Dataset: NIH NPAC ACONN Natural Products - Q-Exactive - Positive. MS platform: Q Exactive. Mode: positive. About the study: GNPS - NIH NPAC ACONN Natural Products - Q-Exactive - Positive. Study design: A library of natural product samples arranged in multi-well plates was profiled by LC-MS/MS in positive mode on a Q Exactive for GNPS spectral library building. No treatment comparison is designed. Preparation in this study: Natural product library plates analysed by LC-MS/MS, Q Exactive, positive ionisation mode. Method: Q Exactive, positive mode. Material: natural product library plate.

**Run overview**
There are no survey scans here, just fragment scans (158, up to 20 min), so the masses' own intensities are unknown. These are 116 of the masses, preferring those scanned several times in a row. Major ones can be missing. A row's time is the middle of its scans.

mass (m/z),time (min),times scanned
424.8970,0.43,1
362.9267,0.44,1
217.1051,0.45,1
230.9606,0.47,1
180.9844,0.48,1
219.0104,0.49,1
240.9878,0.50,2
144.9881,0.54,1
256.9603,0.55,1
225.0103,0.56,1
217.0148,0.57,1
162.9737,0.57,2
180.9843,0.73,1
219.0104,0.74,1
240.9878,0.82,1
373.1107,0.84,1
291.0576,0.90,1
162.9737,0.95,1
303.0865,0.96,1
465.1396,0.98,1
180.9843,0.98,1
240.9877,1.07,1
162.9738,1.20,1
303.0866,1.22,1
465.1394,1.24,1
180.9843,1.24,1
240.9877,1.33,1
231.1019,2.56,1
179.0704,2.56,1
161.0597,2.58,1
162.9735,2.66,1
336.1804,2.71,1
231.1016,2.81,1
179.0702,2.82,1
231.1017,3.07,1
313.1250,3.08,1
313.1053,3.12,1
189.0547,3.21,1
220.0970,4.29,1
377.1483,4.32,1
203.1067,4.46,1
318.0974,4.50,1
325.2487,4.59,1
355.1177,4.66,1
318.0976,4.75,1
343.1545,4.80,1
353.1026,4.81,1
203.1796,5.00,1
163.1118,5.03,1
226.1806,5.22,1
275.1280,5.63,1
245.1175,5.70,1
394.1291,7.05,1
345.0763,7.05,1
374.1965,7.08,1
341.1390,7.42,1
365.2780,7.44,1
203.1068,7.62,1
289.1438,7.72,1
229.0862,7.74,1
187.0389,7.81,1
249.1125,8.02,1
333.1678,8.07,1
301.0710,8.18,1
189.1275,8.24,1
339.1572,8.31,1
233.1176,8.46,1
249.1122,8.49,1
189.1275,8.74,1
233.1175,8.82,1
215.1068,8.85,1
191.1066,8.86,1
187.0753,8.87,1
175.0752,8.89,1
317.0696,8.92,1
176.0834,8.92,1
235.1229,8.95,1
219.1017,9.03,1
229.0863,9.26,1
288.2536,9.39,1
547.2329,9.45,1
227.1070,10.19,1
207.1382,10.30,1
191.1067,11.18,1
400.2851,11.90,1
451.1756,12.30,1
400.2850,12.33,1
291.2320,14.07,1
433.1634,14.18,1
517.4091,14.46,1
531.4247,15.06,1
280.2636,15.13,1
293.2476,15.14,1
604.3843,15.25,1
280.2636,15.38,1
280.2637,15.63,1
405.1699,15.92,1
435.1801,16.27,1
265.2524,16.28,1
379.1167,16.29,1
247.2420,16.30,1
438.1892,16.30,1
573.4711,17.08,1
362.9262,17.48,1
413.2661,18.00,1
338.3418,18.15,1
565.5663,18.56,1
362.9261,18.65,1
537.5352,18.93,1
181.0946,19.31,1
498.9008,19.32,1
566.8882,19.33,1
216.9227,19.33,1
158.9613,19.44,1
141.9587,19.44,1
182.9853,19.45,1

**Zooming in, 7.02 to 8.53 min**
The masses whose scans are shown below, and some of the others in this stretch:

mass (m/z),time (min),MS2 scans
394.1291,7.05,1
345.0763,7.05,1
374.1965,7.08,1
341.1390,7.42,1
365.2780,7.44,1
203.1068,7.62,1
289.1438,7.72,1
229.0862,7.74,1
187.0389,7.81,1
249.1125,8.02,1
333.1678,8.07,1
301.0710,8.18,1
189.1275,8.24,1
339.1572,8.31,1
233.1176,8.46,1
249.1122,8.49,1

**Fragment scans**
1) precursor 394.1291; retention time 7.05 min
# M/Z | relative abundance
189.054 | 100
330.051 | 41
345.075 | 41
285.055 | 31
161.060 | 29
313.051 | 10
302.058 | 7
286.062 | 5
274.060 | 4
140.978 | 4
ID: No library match. Ranked ion formulas (unconfirmed): C22H20NO6+ 0.89. Under C22H20NO6+: fragment formulas: 345.075 C21H13O5+, 189.054 C11H9O3+, 161.060 C10H9O2+.

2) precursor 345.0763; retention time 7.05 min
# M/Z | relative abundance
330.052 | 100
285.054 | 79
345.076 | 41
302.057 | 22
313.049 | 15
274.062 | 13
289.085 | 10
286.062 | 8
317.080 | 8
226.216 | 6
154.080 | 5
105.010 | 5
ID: Ion formula probably C21H13O5+. Confidence 0.72.
Annotated peaks: 274.062: C18H10O3+• | 289.085: C19H13O3+ (C2O2 lost) | 302.057: C19H10O4+• | 317.080: C20H13O4+ (CO lost) | 345.076: C21H13O5+ (precursor)

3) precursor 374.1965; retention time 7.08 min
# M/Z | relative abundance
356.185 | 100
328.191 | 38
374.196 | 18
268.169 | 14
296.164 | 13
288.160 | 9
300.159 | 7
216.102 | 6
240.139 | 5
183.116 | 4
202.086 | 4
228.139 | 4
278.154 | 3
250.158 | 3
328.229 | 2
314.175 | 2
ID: C21H28NO5+; most likely C21H27NO5 as [M+H]+. No structure assigned. Confidence 0.78.
Annotated peaks: 183.116: C14H15+ | 202.086: C12H12NO2+ | 216.102: C13H14NO2+ | 228.139: C15H18NO+ | 240.139: C16H18NO+ | 268.169: C18H22NO+ | 288.160: C17H22NO3+ (C4H6O2 lost) | 296.164: C19H22NO2+ (C2H6O3 lost) | 300.159: C18H22NO3+ (C3H6O2 lost) | 328.191: C20H26NO3+ (CH2O2 lost) | 356.185: C21H26NO4+ (H2O lost) | 374.196: C21H28NO5+ (precursor)

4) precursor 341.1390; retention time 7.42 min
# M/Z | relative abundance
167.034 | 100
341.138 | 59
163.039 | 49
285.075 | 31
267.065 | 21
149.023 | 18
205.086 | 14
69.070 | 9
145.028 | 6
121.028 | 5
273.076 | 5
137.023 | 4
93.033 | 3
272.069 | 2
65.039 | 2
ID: The ion is C20H21O5+. Confidence 1.00.
Annotated peaks: 69.070: C5H9+ | 121.028: C7H5O2+ | 137.023: C7H5O3+ | 145.028: C9H5O2+ | 149.023: C8H5O3+ | 163.039: C9H7O3+ | 167.034: C8H7O4+ | 205.086: C12H13O3+ | 267.065: C16H11O4+ (C4H10O lost) | 273.076: C15H13O5+ (C5H8 lost) | 285.075: C16H13O5+ (C4H8 lost) | 341.138: C20H21O5+ (precursor)

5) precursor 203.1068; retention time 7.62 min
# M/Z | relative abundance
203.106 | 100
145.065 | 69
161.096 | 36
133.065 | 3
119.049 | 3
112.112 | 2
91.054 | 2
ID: The ion is C13H15O2+. Confidence 0.98.
Annotated peaks: 133.065: C9H9O+ (C4H6O lost) | 145.065: C10H9O+ (C3H6O lost) | 161.096: C11H13O+ (C2H2O lost) | 203.106: C13H15O2+ (precursor)

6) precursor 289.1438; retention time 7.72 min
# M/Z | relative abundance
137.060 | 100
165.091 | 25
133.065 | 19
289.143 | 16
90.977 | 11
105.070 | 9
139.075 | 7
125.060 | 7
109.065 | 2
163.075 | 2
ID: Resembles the [M+H]+ spectrum of a known compound (COc1cc(O)cc(CCc2ccc(O)c(OC)c2)c1, m/z 275.1278); the precursor differs by +CH2. Formula C17H20O4, [M+H]+. Treat the relationship as a lead only.
Annotated peaks: 105.070: C8H9+ | 109.065: C7H9O+ | 125.060: C7H9O2+ | 133.065: C9H9O+ | 137.060: C8H9O2+ | 139.075: C8H11O2+ | 165.091: C10H13O2+ | 289.143: C17H21O4+ (precursor)

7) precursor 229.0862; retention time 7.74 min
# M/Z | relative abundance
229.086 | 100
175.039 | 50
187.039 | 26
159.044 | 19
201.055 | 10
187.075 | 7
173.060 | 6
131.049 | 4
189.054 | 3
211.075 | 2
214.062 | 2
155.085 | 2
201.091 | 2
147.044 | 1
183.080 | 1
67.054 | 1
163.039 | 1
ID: C14H13O3+; most likely C14H12O3 as [M+H]+. No structure assigned. Confidence 0.95.
Ranked candidates for C14H12O3 [M+H]+: Seselin, CC1(C)C=Cc2c(ccc3ccc(=O)oc23)O1: 0.09 | Xanthyletin, CC1(C)C=Cc2cc3ccc(=O)oc3cc2O1: 0.09 | none of these: 0.82
Annotated peaks: 131.049: C9H7O+ (C5H6O2 lost) | 159.044: C10H7O2+ (C4H6O lost) | 173.060: C11H9O2+ (C3H4O lost) | 175.039: C10H7O3+ (C4H6 lost) | 187.039: C11H7O3+ (C3H6 lost) | 187.075: C12H11O2+ (C2H2O lost) | 189.054: C11H9O3+ (C3H4 lost) | 201.055: C12H9O3+ (C2H4 lost) | 211.075: C14H11O2+ (H2O lost) | 229.086: C14H13O3+ (precursor)

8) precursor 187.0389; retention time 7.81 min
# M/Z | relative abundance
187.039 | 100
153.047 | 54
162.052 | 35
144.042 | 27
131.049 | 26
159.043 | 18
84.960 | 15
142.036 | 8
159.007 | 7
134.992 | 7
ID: C11H7O3+; most likely C11H6O3 as [M+H]+. No structure assigned.

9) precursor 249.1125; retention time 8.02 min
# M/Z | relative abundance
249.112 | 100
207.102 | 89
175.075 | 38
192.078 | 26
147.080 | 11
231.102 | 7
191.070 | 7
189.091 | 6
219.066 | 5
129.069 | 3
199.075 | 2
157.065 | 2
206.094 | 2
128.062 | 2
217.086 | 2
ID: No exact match. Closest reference: 1-Dehydroperuvinine, C=C1C(=O)OC2CC(C)C3=CC(=O)C(O)C3(C)CC12 ([M+H]+ 263.1278), shifted by -14.0157 (-CH2). So [M+H]+ of C14H16O4. The scaffold is a hypothesis.
Annotated peaks: 147.080: C10H11O+ | 157.065: C11H9O+ (C3H8O3 lost) | 175.075: C11H11O2+ (C3H6O2 lost) | 189.091: C12H13O2+ (C2H4O2 lost) | 191.070: C11H11O3+ (C3H6O lost) | 192.078: C11H12O3+• | 199.075: C13H11O2+ | 207.102: C12H15O3+ (C2H2O lost) | 219.066: C12H11O4+ (C2H6 lost) | 231.102: C14H15O3+ (H2O lost) | 249.112: C14H17O4+ (precursor)

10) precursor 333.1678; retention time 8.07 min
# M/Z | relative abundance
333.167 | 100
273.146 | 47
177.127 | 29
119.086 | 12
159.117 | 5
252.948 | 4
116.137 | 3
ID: The ion is C17H26NaO5+. Confidence 0.95.
Annotated peaks: 119.086: C9H11+ | 159.117: C12H15+ | 177.127: C12H17O+ | 273.146: C15H22NaO3+ (C2H4O2 lost) | 333.167: C17H26NaO5+ (precursor)

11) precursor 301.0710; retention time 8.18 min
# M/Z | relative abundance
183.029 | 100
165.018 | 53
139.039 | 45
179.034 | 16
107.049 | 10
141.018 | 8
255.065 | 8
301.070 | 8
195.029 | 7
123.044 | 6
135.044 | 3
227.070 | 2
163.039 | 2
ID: The ion is C16H13O6+. Confidence 1.00.
Annotated peaks: 107.049: C7H7O+ | 123.044: C7H7O2+ | 139.039: C7H7O3+ | 141.018: C6H5O4+ | 165.018: C8H5O4+ | 179.034: C9H7O4+ | 183.029: C8H7O5+ | 195.029: C9H7O5+ | 255.065: C15H11O4+ (CH2O2 lost) | 301.070: C16H13O6+ (precursor)

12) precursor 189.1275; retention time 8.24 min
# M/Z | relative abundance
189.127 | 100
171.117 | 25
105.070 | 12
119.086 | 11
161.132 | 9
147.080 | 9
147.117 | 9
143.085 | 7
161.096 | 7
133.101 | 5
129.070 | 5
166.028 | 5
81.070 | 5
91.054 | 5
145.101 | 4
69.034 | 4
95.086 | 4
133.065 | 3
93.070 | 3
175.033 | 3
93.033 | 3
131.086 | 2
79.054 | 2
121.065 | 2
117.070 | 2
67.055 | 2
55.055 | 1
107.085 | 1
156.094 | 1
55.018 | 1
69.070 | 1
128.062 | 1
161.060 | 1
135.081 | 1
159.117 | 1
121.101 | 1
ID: The ion is C13H17O+. Confidence 1.00.
Annotated peaks: 55.018: C3H3O+ | 55.055: C4H7+ | 67.055: C5H7+ | 69.034: C4H5O+ | 69.070: C5H9+ | 79.054: C6H7+ | 81.070: C6H9+ | 91.054: C7H7+ (C6H10O lost) | 93.033: C6H5O+ (C7H12 lost) | 93.070: C7H9+ (C6H8O lost) | 95.086: C7H11+ (C6H6O lost) | 105.070: C8H9+ (C5H8O lost) | 107.085: C8H11+ (C5H6O lost) | 117.070: C9H9+ (C4H8O lost) | 119.086: C9H11+ (C4H6O lost) | 121.065: C8H9O+ (C5H8 lost) | 129.070: C10H9+ (C3H8O lost) | 131.086: C10H11+ (C3H6O lost) | 133.065: C9H9O+ (C4H8 lost) | 133.101: C10H13+ (C3H4O lost) | 135.081: C9H11O+ (C4H6 lost) | 143.085: C11H11+ (C2H6O lost) | 145.101: C11H13+ (C2H4O lost) | 147.080: C10H11O+ (C3H6 lost) | 147.117: C11H15+ (C2H2O lost) | 161.096: C11H13O+ (C2H4 lost) | 161.132: C12H17+ (CO lost) | 171.117: C13H15+ (H2O lost) | 189.127: C13H17O+ (precursor)

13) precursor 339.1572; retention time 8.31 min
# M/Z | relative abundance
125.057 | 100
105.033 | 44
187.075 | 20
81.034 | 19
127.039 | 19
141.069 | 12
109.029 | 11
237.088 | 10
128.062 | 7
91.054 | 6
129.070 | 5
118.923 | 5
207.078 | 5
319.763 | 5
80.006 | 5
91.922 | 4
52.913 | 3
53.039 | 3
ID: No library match. Ranked ion formulas (unconfirmed): C19H24NaO4+ 0.19. Low-mass fragments fit 141.069 C11H9+, 129.070 C10H9+, 127.039 C6H7O3+, 109.029 C6H5O2+, 91.054 C7H7+, 81.034 C5H5O+.

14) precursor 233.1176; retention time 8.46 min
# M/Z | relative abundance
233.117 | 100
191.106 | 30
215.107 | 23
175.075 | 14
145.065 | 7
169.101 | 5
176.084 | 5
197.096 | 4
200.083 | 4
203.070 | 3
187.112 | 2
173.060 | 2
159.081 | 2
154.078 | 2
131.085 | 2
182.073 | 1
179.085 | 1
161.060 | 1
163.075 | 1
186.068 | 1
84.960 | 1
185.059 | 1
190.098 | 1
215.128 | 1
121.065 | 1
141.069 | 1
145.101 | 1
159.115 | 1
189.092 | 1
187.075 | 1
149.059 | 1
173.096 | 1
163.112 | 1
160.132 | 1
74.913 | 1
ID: C14H17O3+; most likely C14H16O3 as [M+H]+. No structure assigned. Confidence 0.95. Class: Benzopyrans.
Ranked candidates for C14H16O3 [M+H]+: Encecalin, COc1cc2c(cc1C(C)=O)C=CC(C)(C)O2: 0.11 | 1-(7-hydroxy-2,2,5-trimethylchromen-6-yl)ethanone, CC(=O)c1c(O)cc2c(c1C)C=CC(C)(C)O2: 0.06 | none of these: 0.83
Annotated peaks: 131.085: C10H11+ | 145.065: C10H9O+ (C4H8O2 lost) | 159.081: C11H11O+ (C3H6O2 lost) | 161.060: C10H9O2+ (C4H8O lost) | 163.075: C10H11O2+ (C4H6O lost) | 169.101: C13H13+ (CH2O2 + H2O lost) | 173.060: C11H9O2+ (C3H8O lost) | 175.075: C11H11O2+ (C3H6O lost) | 176.084: C11H12O2+• | 179.085: C14H11+ (3 H2O lost) | 187.112: C13H15O+ (CH2O2 lost) | 191.106: C12H15O2+ (C2H2O lost) | 197.096: C14H13O+ (2 H2O lost) | 200.083: C13H12O2+• | 203.070: C12H11O3+ (C2H6 lost) | 215.107: C14H15O2+ (H2O lost) | 233.117: C14H17O3+ (precursor)

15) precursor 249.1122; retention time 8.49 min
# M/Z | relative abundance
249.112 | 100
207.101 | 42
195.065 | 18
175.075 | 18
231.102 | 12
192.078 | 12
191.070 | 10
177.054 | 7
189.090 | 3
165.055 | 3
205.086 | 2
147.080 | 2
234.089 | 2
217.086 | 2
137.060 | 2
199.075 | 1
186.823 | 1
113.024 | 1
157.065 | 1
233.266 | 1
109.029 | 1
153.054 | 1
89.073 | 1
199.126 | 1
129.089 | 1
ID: The ion is C14H17O4+. Confidence 1.00.
Annotated peaks: 147.080: C10H11O+ | 165.055: C9H9O3+ (C5H8O lost) | 175.075: C11H11O2+ (C3H6O2 lost) | 177.054: C10H9O3+ (C4H8O lost) | 189.090: C12H13O2+ (C2H4O2 lost) | 191.070: C11H11O3+ (C3H6O lost) | 192.078: C11H12O3+• | 195.065: C10H11O4+ (C4H6 lost) | 205.086: C12H13O3+ (C2H4O lost) | 207.101: C12H15O3+ (C2H2O lost) | 217.086: C13H13O3+ (CH4O lost) | 231.102: C14H15O3+ (H2O lost) | 249.112: C14H17O4+ (precursor)

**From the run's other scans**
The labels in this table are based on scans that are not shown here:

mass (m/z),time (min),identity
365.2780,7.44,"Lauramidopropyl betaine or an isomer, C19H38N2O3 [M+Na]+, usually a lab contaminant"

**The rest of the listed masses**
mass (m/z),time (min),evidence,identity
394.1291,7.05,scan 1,no label
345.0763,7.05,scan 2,tentatively C21H13O5+
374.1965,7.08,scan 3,probably C21H27NO5 [M+H]+
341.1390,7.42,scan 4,C20H21O5+
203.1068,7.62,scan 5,C13H15O2+
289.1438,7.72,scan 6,probably C17H20O4 [M+H]+
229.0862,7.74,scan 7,probably C14H12O3 [M+H]+
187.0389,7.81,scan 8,probably C11H6O3 [M+H]+
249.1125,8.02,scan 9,probably C14H16O4 [M+H]+
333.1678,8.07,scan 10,C17H26NaO5+
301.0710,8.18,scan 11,C16H13O6+
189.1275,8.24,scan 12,C13H17O+
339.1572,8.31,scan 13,no label
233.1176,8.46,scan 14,probably C14H16O3 [M+H]+
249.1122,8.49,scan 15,C14H17O4+